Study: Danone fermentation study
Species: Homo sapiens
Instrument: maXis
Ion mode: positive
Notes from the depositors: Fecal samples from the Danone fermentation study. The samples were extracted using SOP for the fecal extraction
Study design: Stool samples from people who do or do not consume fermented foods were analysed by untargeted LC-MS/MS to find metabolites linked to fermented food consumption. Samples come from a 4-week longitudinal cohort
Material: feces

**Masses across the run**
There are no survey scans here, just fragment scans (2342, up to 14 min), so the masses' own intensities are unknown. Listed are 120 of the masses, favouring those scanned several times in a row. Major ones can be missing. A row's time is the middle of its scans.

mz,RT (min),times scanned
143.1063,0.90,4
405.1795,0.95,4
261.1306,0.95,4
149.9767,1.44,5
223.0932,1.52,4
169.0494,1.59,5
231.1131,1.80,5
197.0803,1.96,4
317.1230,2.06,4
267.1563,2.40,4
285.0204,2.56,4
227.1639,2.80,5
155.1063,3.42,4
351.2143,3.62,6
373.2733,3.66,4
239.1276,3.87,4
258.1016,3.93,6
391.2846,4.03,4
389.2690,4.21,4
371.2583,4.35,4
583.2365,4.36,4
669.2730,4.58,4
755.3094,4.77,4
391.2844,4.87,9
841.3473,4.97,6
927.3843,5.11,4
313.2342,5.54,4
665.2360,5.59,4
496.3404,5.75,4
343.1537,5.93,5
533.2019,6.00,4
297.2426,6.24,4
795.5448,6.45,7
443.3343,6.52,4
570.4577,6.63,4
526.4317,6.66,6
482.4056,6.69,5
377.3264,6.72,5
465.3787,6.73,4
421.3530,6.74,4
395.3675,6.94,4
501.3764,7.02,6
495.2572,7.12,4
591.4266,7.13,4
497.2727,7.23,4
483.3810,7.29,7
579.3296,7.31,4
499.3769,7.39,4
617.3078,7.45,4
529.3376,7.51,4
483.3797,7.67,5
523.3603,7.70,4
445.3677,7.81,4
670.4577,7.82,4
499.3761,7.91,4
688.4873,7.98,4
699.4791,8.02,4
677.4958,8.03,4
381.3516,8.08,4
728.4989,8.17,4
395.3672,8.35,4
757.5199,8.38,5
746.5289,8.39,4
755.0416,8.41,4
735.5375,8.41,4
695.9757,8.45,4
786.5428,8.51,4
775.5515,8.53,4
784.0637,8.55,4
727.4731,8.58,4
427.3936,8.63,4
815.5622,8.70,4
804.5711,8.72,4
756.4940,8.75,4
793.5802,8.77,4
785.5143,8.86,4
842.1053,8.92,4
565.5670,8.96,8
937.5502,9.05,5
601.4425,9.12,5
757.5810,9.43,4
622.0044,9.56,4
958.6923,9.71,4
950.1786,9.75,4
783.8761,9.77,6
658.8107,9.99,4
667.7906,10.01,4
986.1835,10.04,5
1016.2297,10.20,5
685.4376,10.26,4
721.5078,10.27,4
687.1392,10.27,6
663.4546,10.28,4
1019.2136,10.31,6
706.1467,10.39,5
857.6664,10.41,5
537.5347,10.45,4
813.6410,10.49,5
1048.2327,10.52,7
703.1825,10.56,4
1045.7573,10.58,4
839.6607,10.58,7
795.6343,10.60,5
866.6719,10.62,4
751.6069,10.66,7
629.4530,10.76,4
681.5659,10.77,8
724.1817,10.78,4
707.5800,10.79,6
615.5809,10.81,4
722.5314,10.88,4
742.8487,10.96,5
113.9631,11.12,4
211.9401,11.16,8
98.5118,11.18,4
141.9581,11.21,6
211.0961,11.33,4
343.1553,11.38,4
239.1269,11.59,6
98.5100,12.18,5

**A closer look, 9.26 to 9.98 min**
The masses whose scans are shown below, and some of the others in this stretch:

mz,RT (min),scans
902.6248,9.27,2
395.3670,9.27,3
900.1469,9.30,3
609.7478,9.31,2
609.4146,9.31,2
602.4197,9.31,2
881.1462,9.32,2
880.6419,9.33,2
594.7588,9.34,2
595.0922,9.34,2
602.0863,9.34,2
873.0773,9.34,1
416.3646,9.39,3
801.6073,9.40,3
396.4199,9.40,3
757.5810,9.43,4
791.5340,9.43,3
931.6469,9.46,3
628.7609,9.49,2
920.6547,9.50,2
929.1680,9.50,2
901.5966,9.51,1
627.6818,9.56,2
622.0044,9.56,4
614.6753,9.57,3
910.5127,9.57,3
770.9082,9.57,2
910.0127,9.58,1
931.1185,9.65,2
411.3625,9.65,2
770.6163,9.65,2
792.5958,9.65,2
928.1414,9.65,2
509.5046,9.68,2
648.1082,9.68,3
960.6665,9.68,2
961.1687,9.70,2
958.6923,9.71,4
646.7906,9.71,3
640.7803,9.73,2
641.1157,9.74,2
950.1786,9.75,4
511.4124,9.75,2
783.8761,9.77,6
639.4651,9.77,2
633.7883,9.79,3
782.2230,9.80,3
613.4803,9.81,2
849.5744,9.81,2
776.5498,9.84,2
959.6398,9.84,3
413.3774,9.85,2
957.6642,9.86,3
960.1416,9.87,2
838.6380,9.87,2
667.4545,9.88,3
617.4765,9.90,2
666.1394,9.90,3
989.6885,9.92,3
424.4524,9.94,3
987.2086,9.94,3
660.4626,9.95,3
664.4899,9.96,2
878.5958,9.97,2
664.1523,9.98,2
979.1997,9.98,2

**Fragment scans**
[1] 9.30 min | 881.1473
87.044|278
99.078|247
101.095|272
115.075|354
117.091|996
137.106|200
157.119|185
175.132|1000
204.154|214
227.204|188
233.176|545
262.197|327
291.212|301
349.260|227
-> By mass alone: 117.091 C6H13O2+, 115.075 C6H11O2+, 87.044 C4H7O2+. Formula: undetermined. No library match.

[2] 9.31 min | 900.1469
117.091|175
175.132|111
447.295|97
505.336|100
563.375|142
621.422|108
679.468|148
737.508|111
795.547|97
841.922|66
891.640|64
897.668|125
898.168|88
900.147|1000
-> By mass alone: 117.091 C6H13O2+. Formula: undetermined. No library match.

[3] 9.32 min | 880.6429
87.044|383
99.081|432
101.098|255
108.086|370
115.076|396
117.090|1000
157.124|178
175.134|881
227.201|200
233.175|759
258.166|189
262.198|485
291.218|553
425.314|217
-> By mass alone: 99.081 C6H11O+, 87.044 C4H7O2+. Formula: undetermined. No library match.

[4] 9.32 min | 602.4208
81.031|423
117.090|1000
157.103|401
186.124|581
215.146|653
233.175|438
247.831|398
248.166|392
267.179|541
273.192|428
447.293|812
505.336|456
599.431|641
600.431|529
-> Formula: undetermined. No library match.

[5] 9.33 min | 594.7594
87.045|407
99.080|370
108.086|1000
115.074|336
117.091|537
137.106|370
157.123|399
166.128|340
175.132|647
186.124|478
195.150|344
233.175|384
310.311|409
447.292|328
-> By mass alone: 117.091 C6H13O2+, 99.080 C6H11O+, 87.045 C4H7O2+. Formula: undetermined. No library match.

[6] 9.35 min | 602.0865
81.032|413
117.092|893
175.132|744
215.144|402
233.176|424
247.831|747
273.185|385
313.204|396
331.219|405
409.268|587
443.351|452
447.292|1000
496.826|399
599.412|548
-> Formula: undetermined. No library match.

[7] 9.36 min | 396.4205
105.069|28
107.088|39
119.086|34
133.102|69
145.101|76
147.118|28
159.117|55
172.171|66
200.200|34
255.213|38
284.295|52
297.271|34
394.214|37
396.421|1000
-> Ion formula probably C26H54NO+. This scan alone may not settle the call.

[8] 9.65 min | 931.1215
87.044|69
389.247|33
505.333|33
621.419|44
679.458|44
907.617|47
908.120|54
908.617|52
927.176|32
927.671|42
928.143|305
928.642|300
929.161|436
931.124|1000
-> By mass alone: 87.044 C4H7O2+. Formula: undetermined. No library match.

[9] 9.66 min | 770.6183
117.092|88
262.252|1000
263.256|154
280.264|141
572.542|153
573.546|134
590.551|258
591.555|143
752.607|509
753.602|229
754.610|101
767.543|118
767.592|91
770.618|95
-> Fragment formulas: 590.551 C38H72NO3+, 262.252 C18H32N+. Likely formula C44H83NO9 ([M+H]+, ion C44H84NO9+). Estimated probability 0.96. Likely class: Sphingolipids.

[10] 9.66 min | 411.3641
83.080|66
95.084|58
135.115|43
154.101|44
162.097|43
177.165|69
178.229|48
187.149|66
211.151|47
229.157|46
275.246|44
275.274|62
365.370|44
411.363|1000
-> Ion formula probably C29H47O+. This scan alone may not settle the call.

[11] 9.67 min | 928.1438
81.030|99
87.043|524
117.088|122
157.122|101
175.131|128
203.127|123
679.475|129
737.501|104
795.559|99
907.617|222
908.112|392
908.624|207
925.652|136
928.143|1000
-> By mass alone: 157.122 C9H17O2+, 87.043 C4H7O2+. Formula: undetermined. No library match.

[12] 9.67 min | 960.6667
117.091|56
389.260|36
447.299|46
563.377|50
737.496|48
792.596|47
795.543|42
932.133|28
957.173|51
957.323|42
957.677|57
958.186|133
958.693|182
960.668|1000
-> By mass alone: 117.091 C6H13O2+. Formula: undetermined. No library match.

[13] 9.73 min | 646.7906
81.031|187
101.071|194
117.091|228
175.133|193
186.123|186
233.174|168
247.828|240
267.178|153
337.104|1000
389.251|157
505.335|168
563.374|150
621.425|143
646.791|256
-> By mass alone: 117.091 C6H13O2+, 101.071 C4H9N2O+. Formula: undetermined. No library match.

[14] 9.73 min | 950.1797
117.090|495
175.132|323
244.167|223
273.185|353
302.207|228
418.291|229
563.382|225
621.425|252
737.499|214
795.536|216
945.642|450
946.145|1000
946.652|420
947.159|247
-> By mass alone: 117.090 C6H13O2+. Formula: undetermined. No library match.

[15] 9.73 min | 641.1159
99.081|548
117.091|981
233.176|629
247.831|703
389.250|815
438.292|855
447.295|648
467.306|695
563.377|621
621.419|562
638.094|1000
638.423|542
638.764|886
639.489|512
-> Ion formula probably C30H25O16+. This scan alone may not settle the call. Much of the strong signal is not assigned to this ion.

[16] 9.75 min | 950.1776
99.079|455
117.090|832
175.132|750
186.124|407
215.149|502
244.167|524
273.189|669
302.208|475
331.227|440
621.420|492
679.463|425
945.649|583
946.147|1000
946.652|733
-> Formula: undetermined. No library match.

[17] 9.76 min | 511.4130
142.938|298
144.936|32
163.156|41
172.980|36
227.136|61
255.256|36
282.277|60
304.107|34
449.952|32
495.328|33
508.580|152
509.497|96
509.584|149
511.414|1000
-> Formula: undetermined. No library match.

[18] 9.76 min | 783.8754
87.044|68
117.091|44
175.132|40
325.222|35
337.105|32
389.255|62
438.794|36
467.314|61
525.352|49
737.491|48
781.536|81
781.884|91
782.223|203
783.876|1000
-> By mass alone: 117.091 C6H13O2+, 87.044 C4H7O2+. Formula: undetermined. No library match.

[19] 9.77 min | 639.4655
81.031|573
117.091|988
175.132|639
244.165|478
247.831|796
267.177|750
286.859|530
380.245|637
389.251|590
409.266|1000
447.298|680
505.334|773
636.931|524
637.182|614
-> By mass alone: 117.091 C6H13O2+. Formula: undetermined. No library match.

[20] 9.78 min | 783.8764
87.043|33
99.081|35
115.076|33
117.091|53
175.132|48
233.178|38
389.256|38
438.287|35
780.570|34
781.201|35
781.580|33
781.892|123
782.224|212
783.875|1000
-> By mass alone: 117.091 C6H13O2+, 115.076 C6H11O2+, 87.043 C4H7O2+. Formula: undetermined. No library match.

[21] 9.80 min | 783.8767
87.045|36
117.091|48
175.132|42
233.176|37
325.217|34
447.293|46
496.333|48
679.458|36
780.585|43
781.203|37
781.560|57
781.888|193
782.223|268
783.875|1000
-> By mass alone: 117.091 C6H13O2+, 87.045 C4H7O2+. Formula: undetermined. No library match.

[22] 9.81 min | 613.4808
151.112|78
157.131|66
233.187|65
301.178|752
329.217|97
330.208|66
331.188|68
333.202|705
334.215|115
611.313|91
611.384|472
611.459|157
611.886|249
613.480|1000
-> Ion formula probably C39H65O5+. This scan alone may not settle the call.

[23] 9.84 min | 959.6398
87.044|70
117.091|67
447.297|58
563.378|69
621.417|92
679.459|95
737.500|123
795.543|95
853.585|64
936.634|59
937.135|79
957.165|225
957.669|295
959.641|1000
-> By mass alone: 117.091 C6H13O2+, 87.044 C4H7O2+. Formula: undetermined. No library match.

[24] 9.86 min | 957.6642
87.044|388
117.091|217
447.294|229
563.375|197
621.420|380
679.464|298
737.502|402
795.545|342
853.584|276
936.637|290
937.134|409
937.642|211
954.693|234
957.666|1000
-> By mass alone: 117.091 C6H13O2+, 87.044 C4H7O2+. Formula: undetermined. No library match.

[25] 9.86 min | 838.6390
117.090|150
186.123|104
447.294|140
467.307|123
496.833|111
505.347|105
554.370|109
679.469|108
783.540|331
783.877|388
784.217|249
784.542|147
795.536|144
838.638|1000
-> Ion formula probably C46H89NNaO10+. Another ion of the same compound would help confirm this.

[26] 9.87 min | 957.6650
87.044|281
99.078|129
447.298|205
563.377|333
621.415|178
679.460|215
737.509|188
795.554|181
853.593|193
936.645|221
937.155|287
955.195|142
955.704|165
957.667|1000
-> By mass alone: 87.044 C4H7O2+. Formula: undetermined. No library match.

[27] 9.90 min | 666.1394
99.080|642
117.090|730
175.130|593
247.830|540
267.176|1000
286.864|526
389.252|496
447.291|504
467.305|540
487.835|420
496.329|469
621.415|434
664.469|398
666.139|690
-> Reads as inorganic or metal-containing ion. This scan alone may not settle the call. Estimated probability 0.78.

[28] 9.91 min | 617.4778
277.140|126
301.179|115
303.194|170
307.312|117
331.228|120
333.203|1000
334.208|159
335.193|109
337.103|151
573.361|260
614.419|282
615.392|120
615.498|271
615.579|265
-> Ion formula probably C38H65O6+. This scan alone may not settle the call. Much of the strong signal is not assigned to this ion.

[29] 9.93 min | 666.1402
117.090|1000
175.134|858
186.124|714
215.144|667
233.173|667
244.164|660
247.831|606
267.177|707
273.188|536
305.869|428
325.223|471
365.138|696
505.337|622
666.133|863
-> Reads as inorganic or metal-containing ion. This scan alone may not settle the call. Estimated probability 0.78.

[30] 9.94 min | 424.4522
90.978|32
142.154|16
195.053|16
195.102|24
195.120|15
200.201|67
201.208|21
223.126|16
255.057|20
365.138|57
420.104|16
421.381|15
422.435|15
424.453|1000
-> Ion formula probably C28H58NO+. This scan alone may not settle the call.

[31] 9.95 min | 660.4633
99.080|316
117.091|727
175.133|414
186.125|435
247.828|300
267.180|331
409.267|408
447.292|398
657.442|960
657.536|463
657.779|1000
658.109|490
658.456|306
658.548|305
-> By mass alone: 117.091 C6H13O2+, 99.080 C6H11O+. Formula: undetermined. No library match.

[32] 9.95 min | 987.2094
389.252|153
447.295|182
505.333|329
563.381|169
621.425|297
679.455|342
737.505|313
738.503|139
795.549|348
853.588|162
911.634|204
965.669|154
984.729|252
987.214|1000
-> Formula: undetermined. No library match.

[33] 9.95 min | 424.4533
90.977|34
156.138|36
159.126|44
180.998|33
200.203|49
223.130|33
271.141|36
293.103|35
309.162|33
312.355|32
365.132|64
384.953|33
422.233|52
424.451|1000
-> Ion formula probably C28H58NO+. This scan alone may not settle the call.

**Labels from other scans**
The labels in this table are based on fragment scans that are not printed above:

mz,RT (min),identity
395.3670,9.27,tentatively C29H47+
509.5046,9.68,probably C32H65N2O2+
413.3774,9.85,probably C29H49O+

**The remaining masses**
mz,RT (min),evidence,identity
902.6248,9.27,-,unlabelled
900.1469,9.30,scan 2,unlabelled
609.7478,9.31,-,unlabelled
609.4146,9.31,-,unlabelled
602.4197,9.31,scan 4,unlabelled
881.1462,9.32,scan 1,unlabelled
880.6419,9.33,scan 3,unlabelled
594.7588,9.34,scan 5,unlabelled
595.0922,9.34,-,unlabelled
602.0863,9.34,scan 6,unlabelled
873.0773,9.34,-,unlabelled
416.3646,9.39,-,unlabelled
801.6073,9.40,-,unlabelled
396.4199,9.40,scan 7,tentatively C26H54NO+
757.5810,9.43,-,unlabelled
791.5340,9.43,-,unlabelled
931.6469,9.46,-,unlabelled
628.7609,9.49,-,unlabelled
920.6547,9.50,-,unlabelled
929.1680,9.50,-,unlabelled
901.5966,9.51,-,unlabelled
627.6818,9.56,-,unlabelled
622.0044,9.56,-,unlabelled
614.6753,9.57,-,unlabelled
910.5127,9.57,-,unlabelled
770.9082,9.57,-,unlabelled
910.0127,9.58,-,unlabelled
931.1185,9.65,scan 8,unlabelled
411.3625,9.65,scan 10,tentatively C29H47O+
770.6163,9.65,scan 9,probably C44H83NO9 [M+H]+
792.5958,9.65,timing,probably [M+Na]+ of the molecule that gives 770.6163 (C44H83NO9)
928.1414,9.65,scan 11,unlabelled
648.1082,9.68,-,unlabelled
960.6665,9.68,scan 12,unlabelled
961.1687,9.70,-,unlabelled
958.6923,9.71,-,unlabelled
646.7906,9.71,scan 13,unlabelled
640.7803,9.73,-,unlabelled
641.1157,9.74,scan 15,tentatively C30H25O16+ (the spectrum may be mixed)
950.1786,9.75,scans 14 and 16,unlabelled
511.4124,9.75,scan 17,unlabelled
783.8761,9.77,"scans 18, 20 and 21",unlabelled
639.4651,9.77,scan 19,unlabelled
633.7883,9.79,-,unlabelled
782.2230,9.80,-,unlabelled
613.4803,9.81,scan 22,tentatively C39H65O5+
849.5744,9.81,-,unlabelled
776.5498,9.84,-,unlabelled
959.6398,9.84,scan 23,unlabelled
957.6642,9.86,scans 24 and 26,unlabelled
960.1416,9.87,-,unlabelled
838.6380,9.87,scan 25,tentatively C46H89NNaO10+
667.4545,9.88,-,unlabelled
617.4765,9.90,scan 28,tentatively C38H65O6+ (the spectrum may be mixed)
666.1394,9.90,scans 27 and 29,probably an inorganic or metal-containing ion
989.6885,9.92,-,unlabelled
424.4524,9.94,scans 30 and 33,tentatively C28H58NO+
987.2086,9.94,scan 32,unlabelled
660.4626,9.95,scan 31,unlabelled
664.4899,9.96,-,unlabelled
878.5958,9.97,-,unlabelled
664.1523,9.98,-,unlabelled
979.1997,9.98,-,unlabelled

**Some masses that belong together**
- At 9.65 min, 2 masses probably come from one molecule, C44H83NO9: 770.6163 [M+H]+ and 792.5958 [M+Na]+.